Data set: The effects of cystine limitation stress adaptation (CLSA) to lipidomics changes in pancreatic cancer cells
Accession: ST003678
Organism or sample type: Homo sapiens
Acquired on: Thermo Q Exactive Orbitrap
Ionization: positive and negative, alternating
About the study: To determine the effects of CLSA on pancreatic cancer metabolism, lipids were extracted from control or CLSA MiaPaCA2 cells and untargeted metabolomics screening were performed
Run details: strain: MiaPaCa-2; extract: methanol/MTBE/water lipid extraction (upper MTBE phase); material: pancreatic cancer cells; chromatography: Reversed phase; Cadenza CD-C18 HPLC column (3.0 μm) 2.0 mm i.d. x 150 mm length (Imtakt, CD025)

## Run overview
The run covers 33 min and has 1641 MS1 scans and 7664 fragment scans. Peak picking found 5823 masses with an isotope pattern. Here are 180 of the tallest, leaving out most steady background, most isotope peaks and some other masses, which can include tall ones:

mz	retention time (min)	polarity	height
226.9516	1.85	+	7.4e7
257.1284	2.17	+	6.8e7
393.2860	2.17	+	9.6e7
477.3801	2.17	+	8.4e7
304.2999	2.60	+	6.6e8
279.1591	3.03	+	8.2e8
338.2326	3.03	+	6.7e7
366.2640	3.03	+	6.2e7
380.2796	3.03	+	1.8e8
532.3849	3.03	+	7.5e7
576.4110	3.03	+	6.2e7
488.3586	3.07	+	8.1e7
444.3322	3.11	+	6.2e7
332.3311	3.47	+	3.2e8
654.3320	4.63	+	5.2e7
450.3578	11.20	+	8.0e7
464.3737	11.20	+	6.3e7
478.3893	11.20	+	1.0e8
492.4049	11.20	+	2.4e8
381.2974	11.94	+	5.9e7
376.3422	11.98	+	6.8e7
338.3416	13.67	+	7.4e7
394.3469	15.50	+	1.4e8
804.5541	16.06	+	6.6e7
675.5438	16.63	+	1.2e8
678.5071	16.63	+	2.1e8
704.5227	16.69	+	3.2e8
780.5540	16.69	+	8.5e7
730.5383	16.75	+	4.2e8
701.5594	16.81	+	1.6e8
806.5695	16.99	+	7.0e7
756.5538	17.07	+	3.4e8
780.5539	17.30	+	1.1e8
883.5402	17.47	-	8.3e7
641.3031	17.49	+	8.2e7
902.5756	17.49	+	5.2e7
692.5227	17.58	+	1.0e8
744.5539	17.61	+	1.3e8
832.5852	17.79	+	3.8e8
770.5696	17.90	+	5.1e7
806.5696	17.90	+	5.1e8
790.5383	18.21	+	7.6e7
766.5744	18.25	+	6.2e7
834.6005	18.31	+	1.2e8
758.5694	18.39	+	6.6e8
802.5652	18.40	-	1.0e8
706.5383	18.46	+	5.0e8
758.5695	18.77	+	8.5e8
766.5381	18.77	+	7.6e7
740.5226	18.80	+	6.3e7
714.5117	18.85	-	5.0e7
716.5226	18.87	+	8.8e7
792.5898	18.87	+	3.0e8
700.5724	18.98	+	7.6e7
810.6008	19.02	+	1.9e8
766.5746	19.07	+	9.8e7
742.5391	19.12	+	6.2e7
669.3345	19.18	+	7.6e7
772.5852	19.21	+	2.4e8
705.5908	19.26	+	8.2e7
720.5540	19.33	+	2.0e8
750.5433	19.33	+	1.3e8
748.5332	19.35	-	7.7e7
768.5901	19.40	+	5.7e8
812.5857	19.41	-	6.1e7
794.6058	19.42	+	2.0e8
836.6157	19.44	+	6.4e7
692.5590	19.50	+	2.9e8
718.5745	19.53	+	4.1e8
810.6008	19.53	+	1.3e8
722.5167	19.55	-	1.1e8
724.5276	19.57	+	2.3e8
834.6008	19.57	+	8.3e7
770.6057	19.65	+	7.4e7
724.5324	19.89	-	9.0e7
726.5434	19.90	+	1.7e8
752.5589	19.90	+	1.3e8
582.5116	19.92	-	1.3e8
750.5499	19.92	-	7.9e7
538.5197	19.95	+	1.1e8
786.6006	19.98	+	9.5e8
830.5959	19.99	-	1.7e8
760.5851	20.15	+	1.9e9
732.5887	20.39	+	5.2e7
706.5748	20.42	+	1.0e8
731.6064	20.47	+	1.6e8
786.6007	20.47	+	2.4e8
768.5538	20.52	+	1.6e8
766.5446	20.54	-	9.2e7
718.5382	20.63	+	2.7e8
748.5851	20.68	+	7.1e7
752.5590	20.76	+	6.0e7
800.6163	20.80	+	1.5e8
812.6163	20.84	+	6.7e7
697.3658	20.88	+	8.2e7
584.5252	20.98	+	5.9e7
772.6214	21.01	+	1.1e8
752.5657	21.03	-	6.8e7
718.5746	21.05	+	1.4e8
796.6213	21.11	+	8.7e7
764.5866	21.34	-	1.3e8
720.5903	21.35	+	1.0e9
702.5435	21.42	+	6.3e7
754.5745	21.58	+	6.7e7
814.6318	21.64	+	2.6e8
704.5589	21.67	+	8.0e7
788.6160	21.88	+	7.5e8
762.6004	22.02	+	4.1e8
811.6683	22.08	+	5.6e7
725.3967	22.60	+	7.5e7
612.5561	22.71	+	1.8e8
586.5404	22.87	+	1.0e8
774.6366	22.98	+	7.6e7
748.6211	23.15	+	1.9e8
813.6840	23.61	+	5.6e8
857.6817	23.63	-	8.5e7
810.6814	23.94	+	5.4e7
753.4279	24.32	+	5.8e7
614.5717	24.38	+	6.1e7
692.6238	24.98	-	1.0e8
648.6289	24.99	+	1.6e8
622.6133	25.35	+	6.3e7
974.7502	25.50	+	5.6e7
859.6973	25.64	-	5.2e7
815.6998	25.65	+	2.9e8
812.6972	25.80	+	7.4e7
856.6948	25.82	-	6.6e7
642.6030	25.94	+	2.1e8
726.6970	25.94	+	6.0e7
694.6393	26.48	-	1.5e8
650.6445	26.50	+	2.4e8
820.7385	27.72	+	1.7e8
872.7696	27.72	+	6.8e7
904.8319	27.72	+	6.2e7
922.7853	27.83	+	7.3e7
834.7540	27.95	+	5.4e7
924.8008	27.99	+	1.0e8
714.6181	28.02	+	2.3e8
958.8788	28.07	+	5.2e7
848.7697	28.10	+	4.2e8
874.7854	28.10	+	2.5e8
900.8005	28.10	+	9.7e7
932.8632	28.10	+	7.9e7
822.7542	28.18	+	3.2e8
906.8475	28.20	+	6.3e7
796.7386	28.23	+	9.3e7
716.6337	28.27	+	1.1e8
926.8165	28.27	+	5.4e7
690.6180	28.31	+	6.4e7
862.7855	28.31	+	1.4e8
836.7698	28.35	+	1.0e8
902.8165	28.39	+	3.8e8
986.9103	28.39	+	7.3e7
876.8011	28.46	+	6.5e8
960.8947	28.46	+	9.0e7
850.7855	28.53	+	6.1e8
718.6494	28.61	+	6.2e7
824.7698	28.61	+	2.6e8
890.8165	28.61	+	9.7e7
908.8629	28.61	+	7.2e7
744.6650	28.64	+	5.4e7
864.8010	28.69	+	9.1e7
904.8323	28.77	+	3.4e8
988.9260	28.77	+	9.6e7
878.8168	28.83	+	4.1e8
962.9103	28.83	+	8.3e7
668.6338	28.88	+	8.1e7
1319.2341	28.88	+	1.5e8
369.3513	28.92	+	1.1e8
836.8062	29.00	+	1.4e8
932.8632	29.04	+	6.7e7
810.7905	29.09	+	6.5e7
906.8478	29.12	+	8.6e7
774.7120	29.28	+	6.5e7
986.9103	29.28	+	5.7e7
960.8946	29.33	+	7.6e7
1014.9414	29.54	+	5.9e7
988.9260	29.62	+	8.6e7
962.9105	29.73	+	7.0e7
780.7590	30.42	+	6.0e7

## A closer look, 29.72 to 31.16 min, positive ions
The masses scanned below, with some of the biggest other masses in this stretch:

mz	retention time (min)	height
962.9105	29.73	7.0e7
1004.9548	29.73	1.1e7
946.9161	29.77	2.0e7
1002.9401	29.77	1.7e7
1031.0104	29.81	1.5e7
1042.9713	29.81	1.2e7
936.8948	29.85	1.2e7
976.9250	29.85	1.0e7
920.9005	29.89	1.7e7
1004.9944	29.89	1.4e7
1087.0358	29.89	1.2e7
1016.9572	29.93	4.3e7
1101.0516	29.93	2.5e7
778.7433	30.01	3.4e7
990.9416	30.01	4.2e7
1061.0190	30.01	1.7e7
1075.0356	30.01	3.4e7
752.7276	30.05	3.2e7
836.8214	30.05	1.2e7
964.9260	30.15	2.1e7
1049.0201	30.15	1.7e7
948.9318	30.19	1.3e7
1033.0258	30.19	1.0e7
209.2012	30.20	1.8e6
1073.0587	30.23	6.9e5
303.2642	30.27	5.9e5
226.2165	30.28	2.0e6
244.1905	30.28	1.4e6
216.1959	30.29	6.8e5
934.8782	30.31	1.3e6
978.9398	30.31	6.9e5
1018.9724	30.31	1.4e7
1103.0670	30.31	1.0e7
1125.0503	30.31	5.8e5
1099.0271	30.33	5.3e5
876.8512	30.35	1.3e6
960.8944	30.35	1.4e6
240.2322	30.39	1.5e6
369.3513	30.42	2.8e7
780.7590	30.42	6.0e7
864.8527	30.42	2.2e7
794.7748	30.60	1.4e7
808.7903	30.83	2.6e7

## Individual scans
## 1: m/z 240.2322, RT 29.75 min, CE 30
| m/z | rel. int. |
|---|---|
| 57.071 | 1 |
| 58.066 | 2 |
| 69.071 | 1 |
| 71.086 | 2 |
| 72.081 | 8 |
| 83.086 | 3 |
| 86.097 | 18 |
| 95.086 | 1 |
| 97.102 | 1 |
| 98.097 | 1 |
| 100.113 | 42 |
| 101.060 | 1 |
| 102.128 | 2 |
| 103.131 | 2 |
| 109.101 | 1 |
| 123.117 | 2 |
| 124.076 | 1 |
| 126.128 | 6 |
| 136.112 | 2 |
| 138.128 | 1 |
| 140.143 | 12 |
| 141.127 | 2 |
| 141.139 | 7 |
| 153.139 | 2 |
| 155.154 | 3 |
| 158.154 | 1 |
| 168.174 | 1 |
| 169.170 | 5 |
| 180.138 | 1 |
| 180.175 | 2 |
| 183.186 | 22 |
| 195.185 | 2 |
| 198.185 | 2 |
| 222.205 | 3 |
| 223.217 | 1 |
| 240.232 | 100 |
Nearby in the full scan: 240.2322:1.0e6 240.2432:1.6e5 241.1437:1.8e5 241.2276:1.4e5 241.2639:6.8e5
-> Fragments: 140.143 C9H18N+, 126.128 C8H16N+, 100.113 C6H14N+, 86.097 C5H12N+, 83.086 C6H11+, 72.081 C4H10N+. C15H30NO+; most likely C15H29NO as [M+H]+. No structure assigned. (p = 0.77)

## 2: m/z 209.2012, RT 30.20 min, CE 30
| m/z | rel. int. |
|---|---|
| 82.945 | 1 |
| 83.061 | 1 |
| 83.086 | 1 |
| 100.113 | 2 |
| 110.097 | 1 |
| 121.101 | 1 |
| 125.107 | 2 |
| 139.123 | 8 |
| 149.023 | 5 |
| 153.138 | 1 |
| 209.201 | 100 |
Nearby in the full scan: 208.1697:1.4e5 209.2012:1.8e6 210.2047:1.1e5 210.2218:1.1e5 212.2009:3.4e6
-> Peaks explained: 139.123 C8H15N2+, 125.107 C7H13N2+, 110.097 C7H12N+, 100.113 C6H14N+. Tentative composition C13H25N2+. (p = 0.87)

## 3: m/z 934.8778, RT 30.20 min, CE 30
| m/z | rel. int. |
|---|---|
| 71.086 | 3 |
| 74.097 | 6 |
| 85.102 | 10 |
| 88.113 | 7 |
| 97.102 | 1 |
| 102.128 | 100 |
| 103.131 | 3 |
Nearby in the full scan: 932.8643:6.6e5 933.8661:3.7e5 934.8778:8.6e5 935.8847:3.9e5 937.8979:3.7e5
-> Tentative composition C59H116NO6+. A better scan would help confirm this. (p = 0.90)

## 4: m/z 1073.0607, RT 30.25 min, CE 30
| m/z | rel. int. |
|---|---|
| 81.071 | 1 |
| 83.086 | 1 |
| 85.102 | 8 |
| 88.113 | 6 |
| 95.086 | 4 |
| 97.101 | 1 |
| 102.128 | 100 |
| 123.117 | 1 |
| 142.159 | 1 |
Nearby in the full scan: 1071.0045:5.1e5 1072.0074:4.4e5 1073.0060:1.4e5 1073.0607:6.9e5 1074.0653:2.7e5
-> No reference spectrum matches. No formula scored well. Fragments with one fitting formula: 102.128 C6H16N+, 88.113 C5H14N+, 85.102 C6H13+.

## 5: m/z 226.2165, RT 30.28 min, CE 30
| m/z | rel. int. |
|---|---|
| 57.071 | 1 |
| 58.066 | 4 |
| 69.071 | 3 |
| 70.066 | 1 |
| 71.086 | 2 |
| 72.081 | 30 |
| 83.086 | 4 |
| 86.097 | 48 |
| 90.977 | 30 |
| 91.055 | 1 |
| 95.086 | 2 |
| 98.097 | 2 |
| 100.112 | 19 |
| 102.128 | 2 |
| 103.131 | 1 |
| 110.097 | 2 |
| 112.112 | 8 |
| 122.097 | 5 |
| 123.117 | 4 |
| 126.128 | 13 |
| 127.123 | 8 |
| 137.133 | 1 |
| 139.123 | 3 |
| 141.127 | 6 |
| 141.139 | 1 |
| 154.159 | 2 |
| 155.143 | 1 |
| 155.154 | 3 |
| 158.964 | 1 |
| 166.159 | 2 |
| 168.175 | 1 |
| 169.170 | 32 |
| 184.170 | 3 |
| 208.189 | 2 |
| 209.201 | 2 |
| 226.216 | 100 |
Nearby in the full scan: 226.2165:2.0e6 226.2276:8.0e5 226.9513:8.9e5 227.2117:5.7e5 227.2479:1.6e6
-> Fragment formulas: 126.128 C8H16N+, 100.112 C6H14N+, 86.097 C5H12N+, 72.081 C4H10N+. C14H28NO+; most likely C14H27NO as [M+H]+. No structure assigned. (p = 0.73)

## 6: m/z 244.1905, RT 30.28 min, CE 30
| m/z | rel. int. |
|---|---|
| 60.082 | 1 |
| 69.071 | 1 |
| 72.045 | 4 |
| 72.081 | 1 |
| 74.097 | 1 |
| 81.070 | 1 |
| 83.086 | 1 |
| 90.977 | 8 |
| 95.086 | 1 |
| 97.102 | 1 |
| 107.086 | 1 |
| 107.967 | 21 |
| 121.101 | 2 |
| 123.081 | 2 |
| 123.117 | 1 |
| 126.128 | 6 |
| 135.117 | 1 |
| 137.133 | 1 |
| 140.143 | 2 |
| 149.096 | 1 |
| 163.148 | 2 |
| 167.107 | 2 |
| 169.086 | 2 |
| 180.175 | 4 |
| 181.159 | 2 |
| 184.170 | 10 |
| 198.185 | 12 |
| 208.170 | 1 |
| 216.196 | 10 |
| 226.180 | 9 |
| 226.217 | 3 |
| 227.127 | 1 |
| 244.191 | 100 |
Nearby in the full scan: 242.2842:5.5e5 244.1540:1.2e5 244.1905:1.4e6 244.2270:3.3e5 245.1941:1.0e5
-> Fragments: 226.180 C13H24NO2+, 216.196 C12H26NO2+, 198.185 C12H24NO+, 184.170 C11H22NO+. Ion formula C13H26NO3+; adduct and structure open. (p = 0.99)

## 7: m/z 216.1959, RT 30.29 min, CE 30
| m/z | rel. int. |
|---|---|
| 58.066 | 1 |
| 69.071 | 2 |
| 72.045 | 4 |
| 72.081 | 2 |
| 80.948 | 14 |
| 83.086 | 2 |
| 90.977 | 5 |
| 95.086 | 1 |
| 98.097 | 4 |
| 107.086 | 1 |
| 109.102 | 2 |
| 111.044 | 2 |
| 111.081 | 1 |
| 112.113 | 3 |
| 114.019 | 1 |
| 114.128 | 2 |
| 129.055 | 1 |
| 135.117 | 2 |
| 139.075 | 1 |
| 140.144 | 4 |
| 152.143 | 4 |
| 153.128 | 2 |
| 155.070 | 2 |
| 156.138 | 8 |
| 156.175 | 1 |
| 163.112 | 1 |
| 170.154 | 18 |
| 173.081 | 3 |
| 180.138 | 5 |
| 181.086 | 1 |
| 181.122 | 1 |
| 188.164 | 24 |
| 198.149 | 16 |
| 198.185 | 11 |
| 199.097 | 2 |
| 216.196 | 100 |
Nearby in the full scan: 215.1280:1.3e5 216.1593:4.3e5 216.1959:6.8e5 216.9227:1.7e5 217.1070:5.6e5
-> Fragment formulas: 198.185 C12H24NO+, 188.164 C10H22NO2+, 170.154 C10H20NO+, 156.138 C9H18NO+, 152.143 C10H18N+, 98.097 C6H12N+. C12H26NO2+; most likely C12H25NO2 as [M+H]+. No structure assigned. (p = 0.83)

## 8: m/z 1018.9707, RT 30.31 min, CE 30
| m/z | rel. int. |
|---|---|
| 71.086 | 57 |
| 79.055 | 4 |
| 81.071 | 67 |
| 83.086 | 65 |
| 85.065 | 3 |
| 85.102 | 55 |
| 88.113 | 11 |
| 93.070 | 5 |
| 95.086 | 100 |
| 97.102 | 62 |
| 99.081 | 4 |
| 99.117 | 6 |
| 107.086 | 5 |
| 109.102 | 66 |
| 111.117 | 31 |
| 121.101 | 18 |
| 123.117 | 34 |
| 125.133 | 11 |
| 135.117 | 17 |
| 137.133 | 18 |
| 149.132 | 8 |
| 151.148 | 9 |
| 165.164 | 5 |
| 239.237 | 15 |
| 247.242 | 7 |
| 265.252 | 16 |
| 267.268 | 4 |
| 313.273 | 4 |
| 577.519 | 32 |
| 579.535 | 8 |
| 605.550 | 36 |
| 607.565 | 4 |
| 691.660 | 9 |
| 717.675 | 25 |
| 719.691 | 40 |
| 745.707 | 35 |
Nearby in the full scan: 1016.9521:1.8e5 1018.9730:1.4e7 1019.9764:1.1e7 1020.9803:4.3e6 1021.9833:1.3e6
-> Assigned product ions: 95.086 C7H11+, 81.071 C6H9+. Ion formula C65H128NO6+; adduct and structure open. (p = 0.98) Class: Glycerolipids.

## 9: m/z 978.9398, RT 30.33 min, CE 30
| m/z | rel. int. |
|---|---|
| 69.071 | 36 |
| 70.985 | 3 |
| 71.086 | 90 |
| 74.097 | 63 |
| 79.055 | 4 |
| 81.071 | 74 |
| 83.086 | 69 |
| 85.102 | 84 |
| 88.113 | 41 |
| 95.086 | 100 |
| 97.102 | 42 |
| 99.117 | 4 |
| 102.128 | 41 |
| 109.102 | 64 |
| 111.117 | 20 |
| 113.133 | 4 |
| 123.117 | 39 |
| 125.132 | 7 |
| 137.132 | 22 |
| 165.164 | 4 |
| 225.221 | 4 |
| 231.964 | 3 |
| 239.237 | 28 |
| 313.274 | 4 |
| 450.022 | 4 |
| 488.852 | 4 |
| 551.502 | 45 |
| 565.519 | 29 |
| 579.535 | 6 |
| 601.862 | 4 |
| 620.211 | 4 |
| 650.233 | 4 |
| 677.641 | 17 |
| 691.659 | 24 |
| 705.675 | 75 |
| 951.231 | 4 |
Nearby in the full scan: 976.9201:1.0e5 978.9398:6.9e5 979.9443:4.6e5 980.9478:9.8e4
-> Ion formula C62H124NO6+; adduct and structure open. A better scan would help confirm this. (p = 0.96)

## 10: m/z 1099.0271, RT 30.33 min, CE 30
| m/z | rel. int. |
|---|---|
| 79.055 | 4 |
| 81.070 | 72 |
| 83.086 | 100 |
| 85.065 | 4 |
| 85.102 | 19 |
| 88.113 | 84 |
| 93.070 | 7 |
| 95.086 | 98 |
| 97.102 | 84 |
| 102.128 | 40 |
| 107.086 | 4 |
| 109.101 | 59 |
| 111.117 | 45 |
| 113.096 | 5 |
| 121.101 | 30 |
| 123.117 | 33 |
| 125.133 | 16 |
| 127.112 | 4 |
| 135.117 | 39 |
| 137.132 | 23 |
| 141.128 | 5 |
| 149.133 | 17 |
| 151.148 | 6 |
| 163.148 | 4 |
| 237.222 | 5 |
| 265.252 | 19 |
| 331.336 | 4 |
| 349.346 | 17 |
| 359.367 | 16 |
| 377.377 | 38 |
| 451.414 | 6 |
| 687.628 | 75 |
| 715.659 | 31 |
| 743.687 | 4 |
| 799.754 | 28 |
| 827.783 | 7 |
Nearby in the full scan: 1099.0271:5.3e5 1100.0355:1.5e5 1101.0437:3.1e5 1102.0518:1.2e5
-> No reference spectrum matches. No formula scored well. Fragments with one fitting formula: 97.102 C7H13+, 95.086 C7H11+, 88.113 C5H14N+, 83.086 C6H11+, 81.070 C6H9+.

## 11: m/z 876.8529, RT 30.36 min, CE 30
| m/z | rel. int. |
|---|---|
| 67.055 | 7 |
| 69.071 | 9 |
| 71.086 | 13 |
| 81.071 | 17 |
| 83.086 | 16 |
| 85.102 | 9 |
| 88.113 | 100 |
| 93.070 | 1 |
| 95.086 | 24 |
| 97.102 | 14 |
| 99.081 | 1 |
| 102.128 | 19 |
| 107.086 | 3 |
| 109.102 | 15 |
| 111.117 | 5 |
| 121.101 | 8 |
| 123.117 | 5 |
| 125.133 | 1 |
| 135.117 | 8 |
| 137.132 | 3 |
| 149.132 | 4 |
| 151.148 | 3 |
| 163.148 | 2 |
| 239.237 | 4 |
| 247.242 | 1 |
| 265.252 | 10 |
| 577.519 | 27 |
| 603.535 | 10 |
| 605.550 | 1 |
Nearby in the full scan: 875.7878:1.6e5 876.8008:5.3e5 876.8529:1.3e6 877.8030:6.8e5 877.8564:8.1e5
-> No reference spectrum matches. No formula scored well. Fragments with one fitting formula: 102.128 C6H16N+, 95.086 C7H11+, 88.113 C5H14N+, 83.086 C6H11+, 81.071 C6H9+.

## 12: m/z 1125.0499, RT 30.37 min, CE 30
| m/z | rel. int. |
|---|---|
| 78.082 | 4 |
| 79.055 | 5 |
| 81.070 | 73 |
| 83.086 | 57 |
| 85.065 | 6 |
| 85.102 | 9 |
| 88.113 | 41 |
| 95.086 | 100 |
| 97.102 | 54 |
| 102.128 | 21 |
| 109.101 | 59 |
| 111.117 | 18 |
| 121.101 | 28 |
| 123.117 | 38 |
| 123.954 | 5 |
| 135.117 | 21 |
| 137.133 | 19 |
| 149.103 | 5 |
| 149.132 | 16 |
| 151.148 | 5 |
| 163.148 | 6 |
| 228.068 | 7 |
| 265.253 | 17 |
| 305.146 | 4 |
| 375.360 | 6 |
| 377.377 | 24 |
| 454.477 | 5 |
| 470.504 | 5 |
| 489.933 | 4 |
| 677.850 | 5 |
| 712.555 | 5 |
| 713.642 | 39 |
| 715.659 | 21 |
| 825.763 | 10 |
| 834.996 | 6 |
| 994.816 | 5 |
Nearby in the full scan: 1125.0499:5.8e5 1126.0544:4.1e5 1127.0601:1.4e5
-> Assigned product ions: 95.086 C7H11+, 81.070 C6H9+. Ion formula C73H138NO6+; adduct and structure open. (p = 0.94) Class: Glycerolipids.

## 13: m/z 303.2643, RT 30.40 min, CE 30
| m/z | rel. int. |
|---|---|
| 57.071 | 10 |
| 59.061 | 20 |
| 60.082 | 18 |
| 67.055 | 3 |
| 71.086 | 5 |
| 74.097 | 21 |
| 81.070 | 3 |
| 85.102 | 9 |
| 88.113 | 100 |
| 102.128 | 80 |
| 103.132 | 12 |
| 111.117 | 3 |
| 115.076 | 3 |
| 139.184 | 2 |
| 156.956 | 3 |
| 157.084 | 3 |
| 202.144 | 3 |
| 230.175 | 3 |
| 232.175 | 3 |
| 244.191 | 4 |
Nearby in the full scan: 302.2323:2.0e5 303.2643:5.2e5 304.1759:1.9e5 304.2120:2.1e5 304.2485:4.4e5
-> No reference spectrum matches. Tentative formulas, best first: C16H35N2O3+, score 0.48. Fragments with one fitting formula: 102.128 C6H16N+, 88.113 C5H14N+, 74.097 C4H12N+, 60.082 C3H10N+, 57.071 C4H9+.

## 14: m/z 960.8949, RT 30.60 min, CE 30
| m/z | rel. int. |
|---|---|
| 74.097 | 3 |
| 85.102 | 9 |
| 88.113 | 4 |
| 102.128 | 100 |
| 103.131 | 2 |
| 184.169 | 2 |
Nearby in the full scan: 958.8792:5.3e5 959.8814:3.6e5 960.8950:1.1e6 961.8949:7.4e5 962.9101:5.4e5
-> Tentative composition C61H118NO6+. (p = 0.59)

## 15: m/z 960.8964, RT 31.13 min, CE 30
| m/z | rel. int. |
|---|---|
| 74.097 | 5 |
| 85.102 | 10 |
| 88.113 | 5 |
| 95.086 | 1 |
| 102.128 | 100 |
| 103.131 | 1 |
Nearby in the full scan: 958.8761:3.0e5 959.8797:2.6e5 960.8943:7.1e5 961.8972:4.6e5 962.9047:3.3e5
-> Tentative composition C61H118NO6+. (p = 0.59)

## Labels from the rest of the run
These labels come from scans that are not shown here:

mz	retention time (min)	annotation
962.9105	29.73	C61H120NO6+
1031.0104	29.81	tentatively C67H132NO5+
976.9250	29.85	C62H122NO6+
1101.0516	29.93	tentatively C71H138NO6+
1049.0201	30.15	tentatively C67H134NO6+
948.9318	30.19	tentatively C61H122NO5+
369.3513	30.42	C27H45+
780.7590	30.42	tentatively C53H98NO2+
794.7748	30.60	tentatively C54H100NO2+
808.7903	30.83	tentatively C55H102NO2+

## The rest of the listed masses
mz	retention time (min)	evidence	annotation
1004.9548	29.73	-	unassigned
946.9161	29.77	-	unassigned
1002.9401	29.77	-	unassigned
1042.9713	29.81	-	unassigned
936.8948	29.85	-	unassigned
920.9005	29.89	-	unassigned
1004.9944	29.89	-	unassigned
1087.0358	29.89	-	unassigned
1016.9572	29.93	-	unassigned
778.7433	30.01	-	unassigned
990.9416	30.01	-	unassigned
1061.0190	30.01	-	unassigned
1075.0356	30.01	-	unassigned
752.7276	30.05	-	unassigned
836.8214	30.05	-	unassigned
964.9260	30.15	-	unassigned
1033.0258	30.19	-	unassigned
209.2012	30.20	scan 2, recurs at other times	tentatively C13H25N2+ (perhaps background, or a peak's tail)
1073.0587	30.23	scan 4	unassigned
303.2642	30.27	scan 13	unassigned
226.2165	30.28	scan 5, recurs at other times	probably C14H27NO [M+H]+ (perhaps background, or a peak's tail)
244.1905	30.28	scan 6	C13H26NO3+
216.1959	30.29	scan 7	probably C12H25NO2 [M+H]+
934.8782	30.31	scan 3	tentatively C59H116NO6+
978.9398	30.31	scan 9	probably C62H124NO6+
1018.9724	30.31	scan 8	C65H128NO6+
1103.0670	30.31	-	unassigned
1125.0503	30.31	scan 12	C73H138NO6+
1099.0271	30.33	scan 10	unassigned
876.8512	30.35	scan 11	unassigned
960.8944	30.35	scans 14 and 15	tentatively C61H118NO6+
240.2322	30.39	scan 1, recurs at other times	probably C15H29NO [M+H]+ (perhaps background, or a peak's tail)
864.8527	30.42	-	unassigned